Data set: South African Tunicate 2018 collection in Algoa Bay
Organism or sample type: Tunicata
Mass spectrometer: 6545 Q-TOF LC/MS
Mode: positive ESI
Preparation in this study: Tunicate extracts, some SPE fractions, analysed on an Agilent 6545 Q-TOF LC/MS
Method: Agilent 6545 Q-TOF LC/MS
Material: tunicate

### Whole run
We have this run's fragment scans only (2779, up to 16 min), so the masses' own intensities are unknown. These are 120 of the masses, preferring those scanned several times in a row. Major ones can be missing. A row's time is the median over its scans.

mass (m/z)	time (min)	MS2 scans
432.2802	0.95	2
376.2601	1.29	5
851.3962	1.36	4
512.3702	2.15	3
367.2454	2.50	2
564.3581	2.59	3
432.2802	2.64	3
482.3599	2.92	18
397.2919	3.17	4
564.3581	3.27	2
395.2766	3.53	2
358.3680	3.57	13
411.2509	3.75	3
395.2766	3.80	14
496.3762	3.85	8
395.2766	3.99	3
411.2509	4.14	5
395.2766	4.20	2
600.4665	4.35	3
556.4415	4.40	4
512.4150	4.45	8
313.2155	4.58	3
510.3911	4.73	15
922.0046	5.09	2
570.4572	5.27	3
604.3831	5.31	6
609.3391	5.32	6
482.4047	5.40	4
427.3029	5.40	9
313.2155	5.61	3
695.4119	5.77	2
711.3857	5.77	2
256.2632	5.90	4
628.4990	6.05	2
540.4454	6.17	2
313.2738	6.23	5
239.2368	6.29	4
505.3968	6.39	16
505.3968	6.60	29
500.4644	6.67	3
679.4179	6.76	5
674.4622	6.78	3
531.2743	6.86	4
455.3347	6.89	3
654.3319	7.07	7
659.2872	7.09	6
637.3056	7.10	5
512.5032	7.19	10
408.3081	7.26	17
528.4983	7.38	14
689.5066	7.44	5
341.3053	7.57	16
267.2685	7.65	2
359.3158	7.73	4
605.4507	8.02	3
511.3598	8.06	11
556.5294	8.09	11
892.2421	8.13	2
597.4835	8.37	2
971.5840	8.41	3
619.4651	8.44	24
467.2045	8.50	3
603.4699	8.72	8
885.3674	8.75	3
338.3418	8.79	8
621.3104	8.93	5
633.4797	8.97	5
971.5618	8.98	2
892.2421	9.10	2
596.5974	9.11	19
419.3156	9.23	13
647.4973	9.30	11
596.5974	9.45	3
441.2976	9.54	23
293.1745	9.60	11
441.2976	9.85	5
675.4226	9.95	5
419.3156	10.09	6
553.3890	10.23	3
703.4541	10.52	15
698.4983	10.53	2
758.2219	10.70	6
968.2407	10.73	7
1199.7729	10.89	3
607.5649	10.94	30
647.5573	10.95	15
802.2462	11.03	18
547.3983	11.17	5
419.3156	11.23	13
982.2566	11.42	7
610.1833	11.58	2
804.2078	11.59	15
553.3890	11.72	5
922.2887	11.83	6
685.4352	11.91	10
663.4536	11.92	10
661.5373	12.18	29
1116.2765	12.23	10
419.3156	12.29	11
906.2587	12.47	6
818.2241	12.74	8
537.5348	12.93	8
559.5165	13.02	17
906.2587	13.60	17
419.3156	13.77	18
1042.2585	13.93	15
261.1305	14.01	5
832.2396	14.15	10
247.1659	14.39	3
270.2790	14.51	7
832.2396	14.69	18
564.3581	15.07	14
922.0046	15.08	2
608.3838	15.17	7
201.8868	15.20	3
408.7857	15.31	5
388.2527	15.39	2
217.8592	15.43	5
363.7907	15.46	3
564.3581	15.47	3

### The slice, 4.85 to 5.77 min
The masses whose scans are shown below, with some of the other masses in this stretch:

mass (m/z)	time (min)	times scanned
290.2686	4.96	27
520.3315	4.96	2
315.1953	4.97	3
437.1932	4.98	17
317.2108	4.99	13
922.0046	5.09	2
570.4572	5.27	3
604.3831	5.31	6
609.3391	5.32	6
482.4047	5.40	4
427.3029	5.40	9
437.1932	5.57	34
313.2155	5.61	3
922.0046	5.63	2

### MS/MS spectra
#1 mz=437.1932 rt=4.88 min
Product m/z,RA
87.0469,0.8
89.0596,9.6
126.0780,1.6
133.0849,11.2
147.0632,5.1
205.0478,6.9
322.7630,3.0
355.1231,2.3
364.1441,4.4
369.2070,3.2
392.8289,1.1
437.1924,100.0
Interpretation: Best ion formula, uncertain: C24H30NaO6+. This scan alone may not settle the call. Confidence 0.72.
Possible structures for C24H30O6 [M+Na]+ (probability): Eplerenone, COC(=O)C1CC2=CC(=O)CCC2(C)C23OC2CC2(C)C(CCC24CCC(=O)O4)C13 (0.13); none of these (0.87)
Fragment ions: 437.1924 precursor; 369.2070 C23H29O4+ loss of CHNaO2; 205.0478 C9H10NaO4+

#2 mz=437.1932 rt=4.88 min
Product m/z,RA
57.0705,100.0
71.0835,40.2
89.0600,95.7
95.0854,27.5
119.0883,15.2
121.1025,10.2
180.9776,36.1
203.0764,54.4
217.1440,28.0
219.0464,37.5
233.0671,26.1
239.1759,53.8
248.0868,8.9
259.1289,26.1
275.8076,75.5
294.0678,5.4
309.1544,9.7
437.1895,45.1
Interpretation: Best ion formula, uncertain: C24H30NaO6+. This scan alone may not settle the call.

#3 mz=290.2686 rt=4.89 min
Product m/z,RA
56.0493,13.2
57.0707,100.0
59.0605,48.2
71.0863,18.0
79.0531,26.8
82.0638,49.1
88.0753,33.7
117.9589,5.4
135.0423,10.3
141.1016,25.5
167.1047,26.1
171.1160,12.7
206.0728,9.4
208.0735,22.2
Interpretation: Best ion formula, uncertain: C16H36NO3+. This scan alone may not settle the call.

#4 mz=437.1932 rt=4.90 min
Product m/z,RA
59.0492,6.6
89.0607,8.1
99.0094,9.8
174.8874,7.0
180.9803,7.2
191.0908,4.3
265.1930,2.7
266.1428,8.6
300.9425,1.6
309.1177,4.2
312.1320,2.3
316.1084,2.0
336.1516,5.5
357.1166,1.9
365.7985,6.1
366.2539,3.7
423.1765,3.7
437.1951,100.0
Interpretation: Best ion formula, uncertain: C24H30NaO6+. This scan alone may not settle the call.

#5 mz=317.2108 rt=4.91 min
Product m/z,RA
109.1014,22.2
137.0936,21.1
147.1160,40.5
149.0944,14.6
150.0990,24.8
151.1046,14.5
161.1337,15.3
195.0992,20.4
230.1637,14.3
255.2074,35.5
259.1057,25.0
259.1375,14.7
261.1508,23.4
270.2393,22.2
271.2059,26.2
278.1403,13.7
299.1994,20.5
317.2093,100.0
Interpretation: Ion C20H29O3+, likely [M+H]+ of C20H28O3; structure open. Some main peaks are unassigned, so the spectrum may be mixed.

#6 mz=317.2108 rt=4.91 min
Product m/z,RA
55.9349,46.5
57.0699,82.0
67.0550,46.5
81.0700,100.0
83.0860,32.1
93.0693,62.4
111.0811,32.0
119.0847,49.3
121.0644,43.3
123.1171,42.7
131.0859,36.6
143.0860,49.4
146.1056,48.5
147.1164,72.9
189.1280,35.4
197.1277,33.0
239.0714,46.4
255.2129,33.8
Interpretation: Ion C20H29O3+, likely [M+H]+ of C20H28O3; structure open. Confidence 0.85.
Possible structures for C20H28O3 [M+H]+ (probability): hydroxyretinoate, CC(C=CC1=C(C)C(O)CCC1(C)C)=CC=CC(C)=CC(=O)O (0.49); CC(C)(O)c1ccc2c(c1)CCC1C(C)(C(=O)O)CCCC21C (0.08); CC(C)c1ccc2c(c1)C(O)CC1C(C)(C(=O)O)CCCC21C (0.05); none of these (0.38)
Fragment ions: 189.1280 C13H17O+; 147.1164 C11H15+; 143.0860 C11H11+; 131.0859 C10H11+; 123.1171 C9H15+; 121.0644 C8H9O+; 119.0847 C9H11+; 111.0811 C7H11O+; 93.0693 C7H9+; 83.0860 C6H11+; 81.0700 C6H9+; 67.0550 C5H7+; 57.0699 C4H9+

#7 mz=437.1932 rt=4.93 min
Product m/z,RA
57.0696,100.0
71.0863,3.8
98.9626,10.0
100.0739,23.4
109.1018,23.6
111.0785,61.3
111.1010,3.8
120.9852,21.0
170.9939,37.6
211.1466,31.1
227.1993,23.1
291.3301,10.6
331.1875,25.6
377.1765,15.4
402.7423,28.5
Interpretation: Best ion formula, uncertain: C24H30NaO6+. This scan alone may not settle the call.

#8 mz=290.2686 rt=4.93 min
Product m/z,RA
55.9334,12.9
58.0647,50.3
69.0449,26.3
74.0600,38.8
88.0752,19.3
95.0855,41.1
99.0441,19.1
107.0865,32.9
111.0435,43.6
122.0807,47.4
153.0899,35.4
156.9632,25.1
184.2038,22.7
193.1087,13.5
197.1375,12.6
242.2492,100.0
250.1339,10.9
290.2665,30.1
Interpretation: Best ion formula, uncertain: C16H36NO3+.

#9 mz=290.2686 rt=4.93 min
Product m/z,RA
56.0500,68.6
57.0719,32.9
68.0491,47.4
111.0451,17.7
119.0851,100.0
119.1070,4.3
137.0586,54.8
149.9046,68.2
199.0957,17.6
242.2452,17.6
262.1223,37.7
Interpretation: Best ion formula, uncertain: C16H36NO3+. This scan alone may not settle the call.

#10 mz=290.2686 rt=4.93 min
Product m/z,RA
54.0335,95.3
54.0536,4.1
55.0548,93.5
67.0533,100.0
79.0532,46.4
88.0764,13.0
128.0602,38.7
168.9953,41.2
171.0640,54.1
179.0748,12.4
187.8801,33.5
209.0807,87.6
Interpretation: Best ion formula, uncertain: C16H36NO3+. Confidence 0.53.
Fragment ions: 88.0764 C4H10NO+; 79.0532 C6H7+; 67.0533 C5H7+; 55.0548 C4H7+; 54.0335 C3H4N+

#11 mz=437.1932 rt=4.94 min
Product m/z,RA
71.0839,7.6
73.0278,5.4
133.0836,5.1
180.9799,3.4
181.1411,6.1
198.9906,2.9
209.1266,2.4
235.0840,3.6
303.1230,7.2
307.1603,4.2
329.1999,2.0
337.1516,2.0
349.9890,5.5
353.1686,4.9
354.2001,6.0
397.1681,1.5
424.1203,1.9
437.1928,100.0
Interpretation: Best ion formula, uncertain: C24H30NaO6+. This scan alone may not settle the call.

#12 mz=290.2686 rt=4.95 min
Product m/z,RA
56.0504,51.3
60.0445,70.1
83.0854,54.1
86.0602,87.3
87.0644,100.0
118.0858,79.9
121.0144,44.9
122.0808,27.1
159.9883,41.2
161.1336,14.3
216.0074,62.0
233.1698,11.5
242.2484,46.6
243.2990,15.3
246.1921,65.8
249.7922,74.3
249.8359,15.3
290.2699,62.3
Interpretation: The ion is C16H36NO3+. This scan alone may not settle the call.

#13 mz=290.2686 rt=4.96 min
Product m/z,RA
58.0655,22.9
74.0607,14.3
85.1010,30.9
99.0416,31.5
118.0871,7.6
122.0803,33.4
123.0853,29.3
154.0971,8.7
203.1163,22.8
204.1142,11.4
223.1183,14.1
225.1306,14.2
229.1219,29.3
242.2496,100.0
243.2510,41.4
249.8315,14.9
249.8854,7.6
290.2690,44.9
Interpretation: Best ion formula, uncertain: C16H36NO3+.

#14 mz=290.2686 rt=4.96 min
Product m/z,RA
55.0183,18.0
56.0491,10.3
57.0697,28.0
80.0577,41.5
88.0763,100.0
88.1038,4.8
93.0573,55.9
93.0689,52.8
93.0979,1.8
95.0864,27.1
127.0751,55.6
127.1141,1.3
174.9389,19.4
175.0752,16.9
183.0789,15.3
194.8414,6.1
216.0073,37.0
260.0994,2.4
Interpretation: Best ion formula, uncertain: C16H36NO3+. Confidence 0.89.
Fragment ions: 127.0751 C7H11O2+; 95.0864 C7H11+; 93.0689 C7H9+; 88.0763 C4H10NO+; 57.0697 C4H9+; 56.0491 C3H6N+; 55.0183 C3H3O+

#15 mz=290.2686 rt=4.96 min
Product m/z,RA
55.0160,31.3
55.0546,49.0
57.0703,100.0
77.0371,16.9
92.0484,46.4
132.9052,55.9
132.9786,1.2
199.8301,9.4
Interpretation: The ion is C16H36NO3+.

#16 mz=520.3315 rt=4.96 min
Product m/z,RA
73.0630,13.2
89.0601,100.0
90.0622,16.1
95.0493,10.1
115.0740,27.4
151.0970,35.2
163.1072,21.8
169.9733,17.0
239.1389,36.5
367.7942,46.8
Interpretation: The ion is C22H50NO12+. This scan alone may not settle the call.

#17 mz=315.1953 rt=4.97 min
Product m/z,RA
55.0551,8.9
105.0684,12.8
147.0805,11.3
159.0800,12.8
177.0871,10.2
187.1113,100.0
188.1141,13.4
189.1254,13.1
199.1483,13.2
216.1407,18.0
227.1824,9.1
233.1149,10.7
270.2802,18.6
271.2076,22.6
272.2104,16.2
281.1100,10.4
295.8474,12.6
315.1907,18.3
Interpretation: Likely CC(C)c1ccc2c(c1)C(=O)CC1C(C)(C(=O)O)CCCC21C or a close isomer (C20H26O3, [M+H]+).

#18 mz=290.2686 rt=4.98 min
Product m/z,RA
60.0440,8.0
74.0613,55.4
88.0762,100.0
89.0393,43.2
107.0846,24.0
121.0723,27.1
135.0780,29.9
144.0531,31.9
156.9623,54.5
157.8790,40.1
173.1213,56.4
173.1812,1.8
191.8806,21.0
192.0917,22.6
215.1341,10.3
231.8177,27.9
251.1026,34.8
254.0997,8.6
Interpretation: Best ion formula, uncertain: C16H36NO3+. Some main peaks are unassigned, so the spectrum may be mixed.

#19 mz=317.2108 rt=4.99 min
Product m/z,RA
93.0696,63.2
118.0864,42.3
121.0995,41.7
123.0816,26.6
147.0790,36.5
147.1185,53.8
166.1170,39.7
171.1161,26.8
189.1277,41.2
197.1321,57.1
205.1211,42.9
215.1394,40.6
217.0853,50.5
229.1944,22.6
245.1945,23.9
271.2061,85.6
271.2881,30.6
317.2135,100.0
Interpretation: Losses from the precursor: CH2O2 to 271.2061. Fragments with one fitting formula: 171.1161 C13H15+, 93.0696 C7H9+. No confident formula. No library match.

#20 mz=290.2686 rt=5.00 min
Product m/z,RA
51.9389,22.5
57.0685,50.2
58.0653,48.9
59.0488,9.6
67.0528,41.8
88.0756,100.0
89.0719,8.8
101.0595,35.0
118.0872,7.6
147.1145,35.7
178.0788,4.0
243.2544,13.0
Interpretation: Best ion formula, uncertain: C16H36NO3+. Confidence 0.89.
Fragment ions: 101.0595 C5H9O2+; 88.0756 C4H10NO+; 59.0488 C3H7O+; 58.0653 C3H8N+

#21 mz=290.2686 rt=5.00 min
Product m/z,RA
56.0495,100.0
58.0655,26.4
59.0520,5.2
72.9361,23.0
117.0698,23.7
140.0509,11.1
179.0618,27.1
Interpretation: Best ion formula, uncertain: C16H36NO3+. Confidence 0.87.
Fragment ions: 58.0655 C3H8N+; 56.0495 C3H6N+

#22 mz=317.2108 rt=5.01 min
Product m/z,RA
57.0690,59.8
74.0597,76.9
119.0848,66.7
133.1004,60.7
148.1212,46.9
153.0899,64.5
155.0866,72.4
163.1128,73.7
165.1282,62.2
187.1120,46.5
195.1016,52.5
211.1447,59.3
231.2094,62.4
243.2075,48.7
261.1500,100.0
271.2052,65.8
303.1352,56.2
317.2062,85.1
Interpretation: Losses from the precursor: CH2O2 to 271.2052, C3H2O3 to 231.2094. Fragments with one fitting formula: 133.1004 C10H13+, 119.0848 C9H11+, 74.0597 C3H8NO+. No confident formula. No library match.

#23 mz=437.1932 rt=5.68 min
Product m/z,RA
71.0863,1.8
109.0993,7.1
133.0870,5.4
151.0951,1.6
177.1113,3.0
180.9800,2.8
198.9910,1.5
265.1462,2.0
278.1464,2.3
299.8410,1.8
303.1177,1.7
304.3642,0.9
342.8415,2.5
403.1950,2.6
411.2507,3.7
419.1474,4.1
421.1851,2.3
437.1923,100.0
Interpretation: Best ion formula, uncertain: C24H30NaO6+. This scan alone may not settle the call.

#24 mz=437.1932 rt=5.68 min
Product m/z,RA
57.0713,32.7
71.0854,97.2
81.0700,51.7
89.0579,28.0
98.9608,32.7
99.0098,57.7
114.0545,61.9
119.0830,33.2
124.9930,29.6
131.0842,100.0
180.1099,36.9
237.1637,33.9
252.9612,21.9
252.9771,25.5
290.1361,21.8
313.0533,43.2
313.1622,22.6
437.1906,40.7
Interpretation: Best ion formula, uncertain: C24H30NaO6+. This scan alone may not settle the call.

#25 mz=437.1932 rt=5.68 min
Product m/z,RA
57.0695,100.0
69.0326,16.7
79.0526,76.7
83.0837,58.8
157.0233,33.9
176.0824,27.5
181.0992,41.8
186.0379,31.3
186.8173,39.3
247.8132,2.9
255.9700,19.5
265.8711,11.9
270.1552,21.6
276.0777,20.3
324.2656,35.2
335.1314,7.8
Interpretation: Best ion formula, uncertain: C24H30NaO6+. This scan alone may not settle the call.

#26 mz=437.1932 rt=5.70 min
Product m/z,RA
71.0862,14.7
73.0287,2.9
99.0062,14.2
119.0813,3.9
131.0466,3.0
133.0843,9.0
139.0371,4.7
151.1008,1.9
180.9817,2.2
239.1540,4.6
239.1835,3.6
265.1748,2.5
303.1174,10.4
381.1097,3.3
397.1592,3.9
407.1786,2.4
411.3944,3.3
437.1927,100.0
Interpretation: Best ion formula, uncertain: C24H30NaO6+. This scan alone may not settle the call.

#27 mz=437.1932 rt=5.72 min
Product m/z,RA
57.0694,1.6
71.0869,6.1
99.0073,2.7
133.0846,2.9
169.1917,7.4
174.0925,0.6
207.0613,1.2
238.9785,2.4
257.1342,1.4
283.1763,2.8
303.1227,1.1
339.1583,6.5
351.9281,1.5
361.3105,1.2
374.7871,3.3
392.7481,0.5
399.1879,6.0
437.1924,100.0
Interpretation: Best ion formula, uncertain: C24H30NaO6+. This scan alone may not settle the call.

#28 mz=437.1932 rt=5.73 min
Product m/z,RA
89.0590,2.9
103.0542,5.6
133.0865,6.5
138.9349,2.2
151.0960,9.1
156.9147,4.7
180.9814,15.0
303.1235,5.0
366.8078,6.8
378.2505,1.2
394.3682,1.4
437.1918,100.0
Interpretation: Best ion formula, uncertain: C24H30NaO6+. This scan alone may not settle the call. Confidence 0.77.
Possible structures for C24H30O6 [M+Na]+ (probability): Eplerenone, COC(=O)C1CC2=CC(=O)CCC2(C)C23OC2CC2(C)C(CCC24CCC(=O)O4)C13 (0.23); none of these (0.77)
Fragment ions: 437.1918 precursor; 303.1235 C17H19O5+; 151.0960 C6H15O4+; 103.0542 C8H7+

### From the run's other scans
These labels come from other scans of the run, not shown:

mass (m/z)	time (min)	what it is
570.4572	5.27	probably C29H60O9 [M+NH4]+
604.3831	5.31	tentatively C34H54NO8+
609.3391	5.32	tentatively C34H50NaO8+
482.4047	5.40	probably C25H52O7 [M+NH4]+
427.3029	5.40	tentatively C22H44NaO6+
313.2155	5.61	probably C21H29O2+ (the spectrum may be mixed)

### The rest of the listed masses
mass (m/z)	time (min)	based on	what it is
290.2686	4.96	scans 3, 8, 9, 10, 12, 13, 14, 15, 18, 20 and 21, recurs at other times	tentatively C16H36NO3+ (perhaps background, or a peak's tail)
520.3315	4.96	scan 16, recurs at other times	probably C22H50NO12+ (perhaps background, or a peak's tail)
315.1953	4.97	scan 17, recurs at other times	likely CC(C)c1ccc2c(c1)C(=O)CC1C(C)(C(=O)O)CCCC21C or an isomer, C20H26O3 [M+H]+ (perhaps background, or a peak's tail)
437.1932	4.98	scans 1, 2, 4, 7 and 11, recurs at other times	tentatively C24H30NaO6+ (perhaps background, or a peak's tail)
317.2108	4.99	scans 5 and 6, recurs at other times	probably C20H28O3 [M+H]+ (the spectrum may be mixed) (perhaps background, or a peak's tail)
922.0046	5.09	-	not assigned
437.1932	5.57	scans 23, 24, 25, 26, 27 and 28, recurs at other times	tentatively C24H30NaO6+ (perhaps background, or a peak's tail)
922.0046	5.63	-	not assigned